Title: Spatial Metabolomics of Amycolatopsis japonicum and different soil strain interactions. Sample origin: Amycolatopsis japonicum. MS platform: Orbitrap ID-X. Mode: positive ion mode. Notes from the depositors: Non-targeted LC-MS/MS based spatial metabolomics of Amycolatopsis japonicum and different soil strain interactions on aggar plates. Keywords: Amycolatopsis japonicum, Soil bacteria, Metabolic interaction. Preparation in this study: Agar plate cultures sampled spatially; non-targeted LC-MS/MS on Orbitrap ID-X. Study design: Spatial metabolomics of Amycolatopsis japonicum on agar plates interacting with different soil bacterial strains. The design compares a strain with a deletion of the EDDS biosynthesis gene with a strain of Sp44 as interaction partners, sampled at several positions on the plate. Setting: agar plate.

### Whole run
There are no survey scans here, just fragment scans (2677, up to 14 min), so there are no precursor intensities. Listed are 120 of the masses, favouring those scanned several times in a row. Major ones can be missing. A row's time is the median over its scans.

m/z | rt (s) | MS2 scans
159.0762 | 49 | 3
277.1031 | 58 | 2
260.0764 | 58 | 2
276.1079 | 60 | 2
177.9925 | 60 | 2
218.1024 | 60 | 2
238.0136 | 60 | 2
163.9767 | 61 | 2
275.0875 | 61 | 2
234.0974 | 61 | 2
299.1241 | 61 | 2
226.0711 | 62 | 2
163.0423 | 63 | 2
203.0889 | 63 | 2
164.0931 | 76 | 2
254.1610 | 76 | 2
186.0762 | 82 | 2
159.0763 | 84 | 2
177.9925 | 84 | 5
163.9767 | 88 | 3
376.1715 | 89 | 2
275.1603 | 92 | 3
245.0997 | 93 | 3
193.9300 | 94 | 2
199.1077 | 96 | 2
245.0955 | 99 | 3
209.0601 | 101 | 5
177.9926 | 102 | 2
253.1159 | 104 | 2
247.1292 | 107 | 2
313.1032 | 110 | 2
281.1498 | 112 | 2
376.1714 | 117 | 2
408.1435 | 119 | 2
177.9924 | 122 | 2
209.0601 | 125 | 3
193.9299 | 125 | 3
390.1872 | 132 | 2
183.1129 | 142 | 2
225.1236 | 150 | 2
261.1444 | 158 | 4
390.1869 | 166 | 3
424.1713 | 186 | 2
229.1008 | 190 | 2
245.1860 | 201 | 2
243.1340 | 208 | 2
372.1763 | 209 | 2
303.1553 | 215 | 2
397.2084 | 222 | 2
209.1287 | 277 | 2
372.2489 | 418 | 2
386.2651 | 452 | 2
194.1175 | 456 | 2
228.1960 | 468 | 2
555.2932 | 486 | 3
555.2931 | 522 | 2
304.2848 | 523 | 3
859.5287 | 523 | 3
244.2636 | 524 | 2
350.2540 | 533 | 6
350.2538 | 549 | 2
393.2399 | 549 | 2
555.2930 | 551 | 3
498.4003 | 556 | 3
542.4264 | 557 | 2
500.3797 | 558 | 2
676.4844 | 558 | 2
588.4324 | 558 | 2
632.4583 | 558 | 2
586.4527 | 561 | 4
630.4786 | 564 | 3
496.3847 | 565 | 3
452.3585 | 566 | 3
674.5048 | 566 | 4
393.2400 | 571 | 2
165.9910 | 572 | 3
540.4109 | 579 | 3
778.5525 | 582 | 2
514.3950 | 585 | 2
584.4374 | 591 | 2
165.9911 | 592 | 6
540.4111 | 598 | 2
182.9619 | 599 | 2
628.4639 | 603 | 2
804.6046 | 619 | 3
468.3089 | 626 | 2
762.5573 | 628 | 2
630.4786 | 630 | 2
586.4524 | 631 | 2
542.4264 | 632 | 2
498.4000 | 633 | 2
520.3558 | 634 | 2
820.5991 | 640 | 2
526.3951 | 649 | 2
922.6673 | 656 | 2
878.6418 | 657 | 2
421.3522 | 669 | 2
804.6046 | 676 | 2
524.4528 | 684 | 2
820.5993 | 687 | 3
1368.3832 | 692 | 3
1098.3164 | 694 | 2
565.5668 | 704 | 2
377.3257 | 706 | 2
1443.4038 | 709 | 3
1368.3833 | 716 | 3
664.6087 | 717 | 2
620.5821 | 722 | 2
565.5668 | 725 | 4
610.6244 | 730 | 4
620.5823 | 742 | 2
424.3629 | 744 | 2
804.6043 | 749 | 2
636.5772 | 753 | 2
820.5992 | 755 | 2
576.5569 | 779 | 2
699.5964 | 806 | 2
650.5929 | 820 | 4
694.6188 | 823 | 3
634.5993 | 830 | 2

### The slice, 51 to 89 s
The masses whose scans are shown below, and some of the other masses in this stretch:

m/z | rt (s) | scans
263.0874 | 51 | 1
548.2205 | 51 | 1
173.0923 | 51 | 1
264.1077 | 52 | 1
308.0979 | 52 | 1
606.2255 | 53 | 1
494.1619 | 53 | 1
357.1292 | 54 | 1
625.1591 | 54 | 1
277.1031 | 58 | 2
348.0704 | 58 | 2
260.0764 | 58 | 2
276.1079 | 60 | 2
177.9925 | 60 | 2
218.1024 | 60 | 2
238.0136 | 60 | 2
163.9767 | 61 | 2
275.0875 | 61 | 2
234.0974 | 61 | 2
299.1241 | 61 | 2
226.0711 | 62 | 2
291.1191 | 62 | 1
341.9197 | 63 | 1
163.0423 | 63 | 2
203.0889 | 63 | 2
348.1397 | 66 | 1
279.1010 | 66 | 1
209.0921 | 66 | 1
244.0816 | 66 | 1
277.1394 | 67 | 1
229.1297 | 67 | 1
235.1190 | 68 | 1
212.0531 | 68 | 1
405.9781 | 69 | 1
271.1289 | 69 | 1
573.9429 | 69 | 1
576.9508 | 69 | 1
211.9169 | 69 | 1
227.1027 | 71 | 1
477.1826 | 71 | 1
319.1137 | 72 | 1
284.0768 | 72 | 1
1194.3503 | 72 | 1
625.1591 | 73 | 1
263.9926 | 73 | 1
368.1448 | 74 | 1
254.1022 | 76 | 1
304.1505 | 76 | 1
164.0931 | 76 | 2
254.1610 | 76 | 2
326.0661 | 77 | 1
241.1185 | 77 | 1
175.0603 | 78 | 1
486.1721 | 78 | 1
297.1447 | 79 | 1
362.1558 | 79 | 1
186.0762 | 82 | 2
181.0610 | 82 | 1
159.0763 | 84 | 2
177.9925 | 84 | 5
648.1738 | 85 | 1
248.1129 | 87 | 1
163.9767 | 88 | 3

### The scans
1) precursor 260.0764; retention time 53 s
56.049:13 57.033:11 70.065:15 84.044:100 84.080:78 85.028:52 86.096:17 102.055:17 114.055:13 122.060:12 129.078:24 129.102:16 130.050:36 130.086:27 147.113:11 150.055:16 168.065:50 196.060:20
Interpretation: Assigned product ions: 168.065 C8H10NO3+, 130.086 C6H12NO2+, 130.050 C5H8NO3+, 85.028 C4H5O2+, 84.080 C5H10N+, 84.044 C4H6NO+. Ion C10H14NO7+, likely [M+H]+ of C10H13NO7; structure open. Confidence 0.81.

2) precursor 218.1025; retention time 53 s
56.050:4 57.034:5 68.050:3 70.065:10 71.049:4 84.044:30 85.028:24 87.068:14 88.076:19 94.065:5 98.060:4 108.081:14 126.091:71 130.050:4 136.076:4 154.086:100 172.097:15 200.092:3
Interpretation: Fragments: 172.097 C8H14NO3+, 154.086 C8H12NO2+, 126.091 C7H12NO+, 88.076 C4H10NO+, 85.028 C4H5O2+, 84.044 C4H6NO+. Ion C9H16NO5+, likely [M+H]+ of C9H15NO5; structure open. Confidence 0.96.
Possible structures for C9H15NO5 [M+H]+ (probability): 18% CC(=O)C(C)NC(CCC(=O)O)C(=O)O (in silico); 82% not listed

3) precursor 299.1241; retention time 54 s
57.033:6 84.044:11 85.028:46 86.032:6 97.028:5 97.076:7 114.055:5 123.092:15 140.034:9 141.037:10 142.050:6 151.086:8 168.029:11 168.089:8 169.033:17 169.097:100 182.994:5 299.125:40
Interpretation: Composition C13H19N2O6+; not identified further. Confidence 1.00.

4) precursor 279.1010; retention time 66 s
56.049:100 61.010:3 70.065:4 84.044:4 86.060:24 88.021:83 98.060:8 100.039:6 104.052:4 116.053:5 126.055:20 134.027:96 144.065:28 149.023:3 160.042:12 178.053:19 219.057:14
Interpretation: Fragments: 134.027 C4H8NO2S+, 56.049 C3H6N+. Ion C10H19N2O5S+, likely [M+H]+ of C10H18N2O5S; structure open. Confidence 0.97.
Possible structures for C10H18N2O5S [M+H]+ (probability): 19% CC(=O)NC(CCSCCC(N)C(=O)O)C(=O)O (in silico); 81% not listed

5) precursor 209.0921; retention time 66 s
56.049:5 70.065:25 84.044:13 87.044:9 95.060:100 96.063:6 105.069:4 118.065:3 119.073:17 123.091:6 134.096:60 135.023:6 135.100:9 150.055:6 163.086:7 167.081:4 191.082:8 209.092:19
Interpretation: Peaks explained: 134.096 C9H12N+, 95.060 C5H7N2+. Ion C10H13N2O3+, likely [M+H]+ of C10H12N2O3; structure open. Confidence 0.81.

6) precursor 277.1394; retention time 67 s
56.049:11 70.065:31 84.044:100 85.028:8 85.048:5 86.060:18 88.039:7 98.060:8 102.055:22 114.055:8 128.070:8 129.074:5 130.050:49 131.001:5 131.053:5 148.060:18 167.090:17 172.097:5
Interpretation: Composition C11H21N2O6+; not identified further. Confidence 0.99. Likely class: Carboxylic acids and derivatives.

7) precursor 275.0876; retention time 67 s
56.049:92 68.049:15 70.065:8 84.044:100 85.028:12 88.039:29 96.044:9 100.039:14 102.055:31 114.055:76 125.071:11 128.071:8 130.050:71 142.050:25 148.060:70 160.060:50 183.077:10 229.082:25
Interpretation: Fragments: 160.060 C6H10NO4+, 148.060 C5H10NO4+, 130.050 C5H8NO3+, 114.055 C5H8NO2+, 84.044 C4H6NO+, 56.049 C3H6N+. Ion C10H15N2O7+, likely [M+H]+ of C10H14N2O7; structure open. Confidence 0.76.

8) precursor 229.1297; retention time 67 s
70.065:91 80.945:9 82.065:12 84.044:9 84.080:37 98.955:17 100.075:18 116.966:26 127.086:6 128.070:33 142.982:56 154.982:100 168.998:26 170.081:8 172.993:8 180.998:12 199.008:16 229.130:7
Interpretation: Best ion formula, uncertain: C9H17N4O3+. This spectrum alone may not be enough to confirm it. Much of the strong signal is not assigned to this ion.

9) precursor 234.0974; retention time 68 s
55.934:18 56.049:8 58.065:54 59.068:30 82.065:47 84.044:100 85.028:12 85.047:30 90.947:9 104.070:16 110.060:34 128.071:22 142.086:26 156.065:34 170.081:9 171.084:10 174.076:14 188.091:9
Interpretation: Ion C9H16NO6+, likely [M+H]+ of C9H15NO6; structure open. Confidence 0.96. Likely class: Carboxylic acids and derivatives.
Possible structures for C9H15NO6 [M+H]+ (probability): 15% COC(=O)C(C)NC(CCC(=O)O)C(=O)O (in silico); 85% not listed

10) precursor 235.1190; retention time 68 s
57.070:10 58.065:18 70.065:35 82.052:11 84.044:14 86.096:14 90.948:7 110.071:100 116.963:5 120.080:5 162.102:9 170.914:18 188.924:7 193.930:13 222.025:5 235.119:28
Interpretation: Assigned ions: 110.071 C5H8N3+, 86.096 C5H12N+, 84.044 C4H6NO+, 70.065 C4H8N+, 58.065 C3H8N+, 57.070 C4H9+. Composition C11H15N4O2+; not identified further. Confidence 1.00.

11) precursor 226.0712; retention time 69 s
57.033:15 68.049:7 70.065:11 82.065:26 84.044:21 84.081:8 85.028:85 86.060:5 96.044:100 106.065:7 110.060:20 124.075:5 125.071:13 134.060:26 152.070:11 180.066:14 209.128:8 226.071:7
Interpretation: Fragments: 96.044 C5H6NO+, 85.028 C4H5O2+. Composition C10H12NO5+; not identified further. Confidence 0.99.

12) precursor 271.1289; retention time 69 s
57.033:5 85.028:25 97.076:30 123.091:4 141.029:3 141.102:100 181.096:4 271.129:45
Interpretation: Composition C12H19N2O5+; not identified further. Confidence 0.98.

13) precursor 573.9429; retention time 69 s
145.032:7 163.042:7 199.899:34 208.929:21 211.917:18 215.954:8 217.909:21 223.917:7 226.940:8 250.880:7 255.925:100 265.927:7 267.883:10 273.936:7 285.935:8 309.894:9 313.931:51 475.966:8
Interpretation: Reads as inorganic or metal-containing ion. Confidence 0.80.

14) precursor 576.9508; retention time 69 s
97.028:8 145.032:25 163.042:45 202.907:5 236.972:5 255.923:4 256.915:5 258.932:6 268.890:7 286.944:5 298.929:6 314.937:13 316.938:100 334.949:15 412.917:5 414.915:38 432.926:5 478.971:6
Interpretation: Reads as inorganic or metal-containing ion. Confidence 0.65.

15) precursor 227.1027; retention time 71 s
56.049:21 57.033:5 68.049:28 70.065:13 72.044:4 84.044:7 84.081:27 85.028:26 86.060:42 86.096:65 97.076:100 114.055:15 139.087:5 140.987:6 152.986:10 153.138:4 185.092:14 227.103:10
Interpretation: Composition C10H15N2O4+; not identified further. Confidence 0.99.

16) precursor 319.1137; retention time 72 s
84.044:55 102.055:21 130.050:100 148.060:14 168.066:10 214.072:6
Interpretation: Assigned product ions: 130.050 C5H8NO3+, 102.055 C4H8NO2+, 84.044 C4H6NO+. Ion C12H19N2O8+, likely [M+H]+ of C12H18N2O8; structure open. Confidence 0.99.
Possible structures for C12H18N2O8 [M+H]+ (probability): 19% CC(=O)NC(CCC(=O)NC(CCC(=O)O)C(=O)O)C(=O)O (in silico); 4% CC(=O)NC(CCC(=O)O)C(=O)NC(CCC(=O)O)C(=O)O; 77% not listed

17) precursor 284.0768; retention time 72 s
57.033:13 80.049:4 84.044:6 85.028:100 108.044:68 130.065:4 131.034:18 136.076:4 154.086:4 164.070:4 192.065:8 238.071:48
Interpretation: Assigned product ions: 238.071 C11H12NO5+, 192.065 C10H10NO3+, 131.034 C5H7O4+, 108.044 C6H6NO+, 85.028 C4H5O2+, 57.033 C3H5O+. Composition C12H14NO7+; not identified further. Confidence 0.99.

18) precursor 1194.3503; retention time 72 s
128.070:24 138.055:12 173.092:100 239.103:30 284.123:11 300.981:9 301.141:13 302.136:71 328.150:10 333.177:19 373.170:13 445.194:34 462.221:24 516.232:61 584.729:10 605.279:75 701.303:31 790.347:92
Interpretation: Peaks explained: 173.092 C7H13N2O3+, 138.055 C7H8NO2+, 128.070 C6H10NO2+. Tentatively CC(=O)NC1C(OP(=O)(O)OP(=O)(O)OCC2OC(n3ccc(=O)[nH]c3=O)C(O)C2O)OC(CO)C(O)C1OC(C)C(=O)NC(C)C(=O)NC(CCC(=O)NC(CCCC(N)C(=O)O)C(=O)NC(C)C(=O)NC(C)C(=O)O)C(=O)O or a related isomer (C41H65N9O28P2, [M+H]+). Confidence 0.51.
Possible structures for C41H65N9O28P2 [M+H]+ (probability): 41% CC(=O)NC1C(OP(=O)(O)OP(=O)(O)OCC2OC(n3ccc(=O)[nH]c3=O)C(O)C2O)OC(CO)C(O)C1OC(C)C(=O)NC(C)C(=O)NC(CCC(=O)NC(CCCC(N)C(=O)O)C(=O)NC(C)C(=O)NC(C)C(=O)O)C(=O)O; 7% CC(=O)NC1C(OP(=O)(O)OP(=O)(O)OCC2OC(n3ccc(=O)[nH]c3=O)C(O)C2O)OC(CO)C(O)C1OC(C)C(=O)NC(C)C(=O)NC(CCC(=O)O)C(=O)NC(CCCC(N)C(=O)O)C(=O)NC(C)C(=O)NC(C)C(=O)O; 3% CC(=O)NC1C(OP(=O)(O)OP(=O)(O)OCC2OC(n3ccc(=O)[nH]c3=O)C(O)C2O)OC(CO)C(O)C1OC(C)C(=O)NC(C)C(=O)NC(CCC(=O)NC(CCCC(N)C(=O)NC(C)C(=O)NC(C)C(=O)O)C(=O)O)C(=O)O; 49% not listed

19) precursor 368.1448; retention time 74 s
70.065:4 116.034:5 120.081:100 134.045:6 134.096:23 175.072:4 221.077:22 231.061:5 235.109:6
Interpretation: Ion C16H22N3O7+, likely [M+H]+ of C16H21N3O7; structure open. Confidence 0.99.
Possible structures for C16H21N3O7 [M+H]+ (probability): 6% Phe-Ser-Asp, NC(Cc1ccccc1)C(=O)NC(CO)C(=O)NC(CC(=O)O)C(=O)O; 5% NC(Cc1ccccc1)C(=O)NC(CNC(CC(=O)O)C(=O)O)C(=O)O (in silico); 89% not listed

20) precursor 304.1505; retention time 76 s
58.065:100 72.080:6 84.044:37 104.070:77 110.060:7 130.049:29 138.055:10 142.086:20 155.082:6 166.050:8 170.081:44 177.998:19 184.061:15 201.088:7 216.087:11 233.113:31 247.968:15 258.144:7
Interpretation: Ion C12H22N3O6+, likely [M+H]+ of C12H21N3O6; structure open. Confidence 1.00. Likely class: Carboxylic acids and derivatives.
Possible structures for C12H21N3O6 [M+H]+ (probability): 18% CCC(NC(=O)CCC(NC(=O)C(C)N)C(=O)O)C(=O)O (in silico); 82% not listed

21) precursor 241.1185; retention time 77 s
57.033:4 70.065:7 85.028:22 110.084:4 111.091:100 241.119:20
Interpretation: Assigned product ions: 111.091 C6H11N2+, 85.028 C4H5O2+, 70.065 C4H8N+. Composition C11H17N2O4+; not identified further. Confidence 0.98. Likely class: Carboxylic acids and derivatives.
Possible structures for C11H16N2O4 [M+H]+ (probability): 10% Cc1nc(C)n(C(CCC(=O)O)C(=O)O)c1C (in silico); 90% not listed

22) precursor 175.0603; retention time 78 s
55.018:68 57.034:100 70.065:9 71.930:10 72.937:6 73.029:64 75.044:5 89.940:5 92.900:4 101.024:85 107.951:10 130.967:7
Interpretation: Composition C7H11O5+; not identified further. Confidence 0.92.
Possible structures (probability): 15% 4-(3,3-dihydroxypropoxy)-4-oxobutanoic acid, O=C(O)CCC(=O)OCCC(O)O as [M+H-H2O]+; 12% 4-(2,3-dihydroxypropoxy)-4-oxobutanoic acid, O=C(O)CCC(=O)OCC(O)CO as [M+H-H2O]+; 4% 4-oxo-4-(2-oxopropoxy)butanoic acid, CC(=O)COC(=O)CCC(=O)O as [M+H]+; 69% not listed

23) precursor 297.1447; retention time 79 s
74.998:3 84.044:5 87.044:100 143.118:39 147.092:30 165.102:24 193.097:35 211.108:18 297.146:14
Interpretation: Peaks explained: 193.097 C10H13N2O2+, 147.092 C9H11N2+, 143.118 C7H15N2O+, 87.044 C4H7O2+. C14H21N2O5+ fits the precursor's mass; [M+H]+ of C14H20N2O5. Structure not assigned.

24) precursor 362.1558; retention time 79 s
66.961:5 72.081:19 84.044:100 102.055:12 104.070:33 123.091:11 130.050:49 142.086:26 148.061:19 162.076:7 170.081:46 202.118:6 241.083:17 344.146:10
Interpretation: Assigned ions: 170.081 C8H12NO3+, 130.050 C5H8NO3+, 104.070 C4H10NO2+, 84.044 C4H6NO+. Ion C14H24N3O8+, likely [M+H]+ of C14H23N3O8; structure open. Confidence 0.98. Likely class: Carboxylic acids and derivatives.

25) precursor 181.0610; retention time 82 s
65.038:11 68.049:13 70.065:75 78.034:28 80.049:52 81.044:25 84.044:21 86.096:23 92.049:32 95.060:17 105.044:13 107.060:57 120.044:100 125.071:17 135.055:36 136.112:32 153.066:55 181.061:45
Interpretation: Assigned ions: 153.066 C7H9N2O2+, 135.055 C7H7N2O+, 120.044 C7H6NO+, 107.060 C6H7N2+, 92.049 C6H6N+, 80.049 C5H6N+. Composition C8H9N2O3+; not identified further. May be an in-source fragment. Confidence 0.98.

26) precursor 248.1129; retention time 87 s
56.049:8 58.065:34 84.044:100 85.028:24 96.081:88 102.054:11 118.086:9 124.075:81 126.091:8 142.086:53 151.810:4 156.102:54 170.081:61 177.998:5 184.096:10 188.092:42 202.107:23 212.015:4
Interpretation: Ion C10H18NO6+, likely [M+H]+ of C10H17NO6; structure open. Confidence 1.00.
Possible structures for C10H17NO6 [M+H]+ (probability): 19% CCC(NC(CCC(=O)O)C(=O)O)C(=O)OC (in silico); 81% not listed

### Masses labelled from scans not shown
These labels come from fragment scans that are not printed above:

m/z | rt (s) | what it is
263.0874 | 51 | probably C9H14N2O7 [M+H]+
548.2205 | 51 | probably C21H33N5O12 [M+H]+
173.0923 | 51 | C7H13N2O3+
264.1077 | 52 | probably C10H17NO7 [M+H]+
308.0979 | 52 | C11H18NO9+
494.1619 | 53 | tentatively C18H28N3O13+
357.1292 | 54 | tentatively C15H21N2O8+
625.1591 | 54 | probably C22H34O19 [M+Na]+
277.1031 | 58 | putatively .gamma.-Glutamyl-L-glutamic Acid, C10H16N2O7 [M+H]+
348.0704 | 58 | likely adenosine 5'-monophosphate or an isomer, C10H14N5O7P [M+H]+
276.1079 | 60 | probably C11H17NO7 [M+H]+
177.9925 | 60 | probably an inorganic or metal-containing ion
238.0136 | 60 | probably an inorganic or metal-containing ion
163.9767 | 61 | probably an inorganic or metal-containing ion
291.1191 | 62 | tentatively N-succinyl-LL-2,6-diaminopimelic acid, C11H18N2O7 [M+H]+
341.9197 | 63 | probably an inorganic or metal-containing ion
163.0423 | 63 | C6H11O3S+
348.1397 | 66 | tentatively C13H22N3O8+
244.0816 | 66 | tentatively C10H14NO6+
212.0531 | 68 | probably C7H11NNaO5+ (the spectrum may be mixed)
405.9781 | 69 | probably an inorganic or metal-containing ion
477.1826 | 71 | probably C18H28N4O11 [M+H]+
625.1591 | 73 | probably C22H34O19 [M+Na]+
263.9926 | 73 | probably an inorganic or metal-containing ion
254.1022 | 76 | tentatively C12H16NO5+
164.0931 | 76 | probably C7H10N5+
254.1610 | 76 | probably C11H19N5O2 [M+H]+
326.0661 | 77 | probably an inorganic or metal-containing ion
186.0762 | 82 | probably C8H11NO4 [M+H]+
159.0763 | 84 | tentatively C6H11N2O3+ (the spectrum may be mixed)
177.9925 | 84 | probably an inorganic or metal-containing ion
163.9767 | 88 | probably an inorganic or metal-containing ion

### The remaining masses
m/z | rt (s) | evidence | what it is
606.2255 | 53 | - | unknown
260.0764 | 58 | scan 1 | probably C10H13NO7 [M+H]+
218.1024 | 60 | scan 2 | probably C9H15NO5 [M+H]+
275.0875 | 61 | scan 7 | probably C10H14N2O7 [M+H]+
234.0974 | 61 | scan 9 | probably C9H15NO6 [M+H]+
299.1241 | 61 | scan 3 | C13H19N2O6+
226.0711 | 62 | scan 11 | C10H12NO5+
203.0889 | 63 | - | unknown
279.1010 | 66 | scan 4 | probably C10H18N2O5S [M+H]+
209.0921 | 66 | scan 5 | probably C10H12N2O3 [M+H]+
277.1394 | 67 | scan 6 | C11H21N2O6+
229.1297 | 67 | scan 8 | tentatively C9H17N4O3+ (the spectrum may be mixed)
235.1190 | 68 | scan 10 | C11H15N4O2+
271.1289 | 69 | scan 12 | C12H19N2O5+
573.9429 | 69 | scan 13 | probably an inorganic or metal-containing ion
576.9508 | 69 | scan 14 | probably an inorganic or metal-containing ion
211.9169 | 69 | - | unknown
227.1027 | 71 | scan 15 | C10H15N2O4+
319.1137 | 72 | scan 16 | probably C12H18N2O8 [M+H]+
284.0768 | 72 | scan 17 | C12H14NO7+
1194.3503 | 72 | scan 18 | tentatively CC(=O)NC1C(OP(=O)(O)OP(=O)(O)OCC2OC(n3ccc(=O)[nH]c3=O)C(O)C2O)OC(CO)C(O)C1OC(C)C(=O)NC(C)C(=O)NC(CCC(=O)NC(CCCC(N)C(=O)O)C(=O)NC(C)C(=O)NC(C)C(=O)O)C(=O)O or an isomer, C41H65N9O28P2 [M+H]+
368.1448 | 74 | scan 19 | probably C16H21N3O7 [M+H]+
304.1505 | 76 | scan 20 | probably C12H21N3O6 [M+H]+
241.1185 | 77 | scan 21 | C11H17N2O4+
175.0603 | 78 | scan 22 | C7H11O5+
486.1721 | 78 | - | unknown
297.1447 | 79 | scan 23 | probably C14H20N2O5 [M+H]+
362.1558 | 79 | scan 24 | probably C14H23N3O8 [M+H]+
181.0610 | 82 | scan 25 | C8H9N2O3+
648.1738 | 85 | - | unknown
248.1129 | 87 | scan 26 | probably C10H17NO6 [M+H]+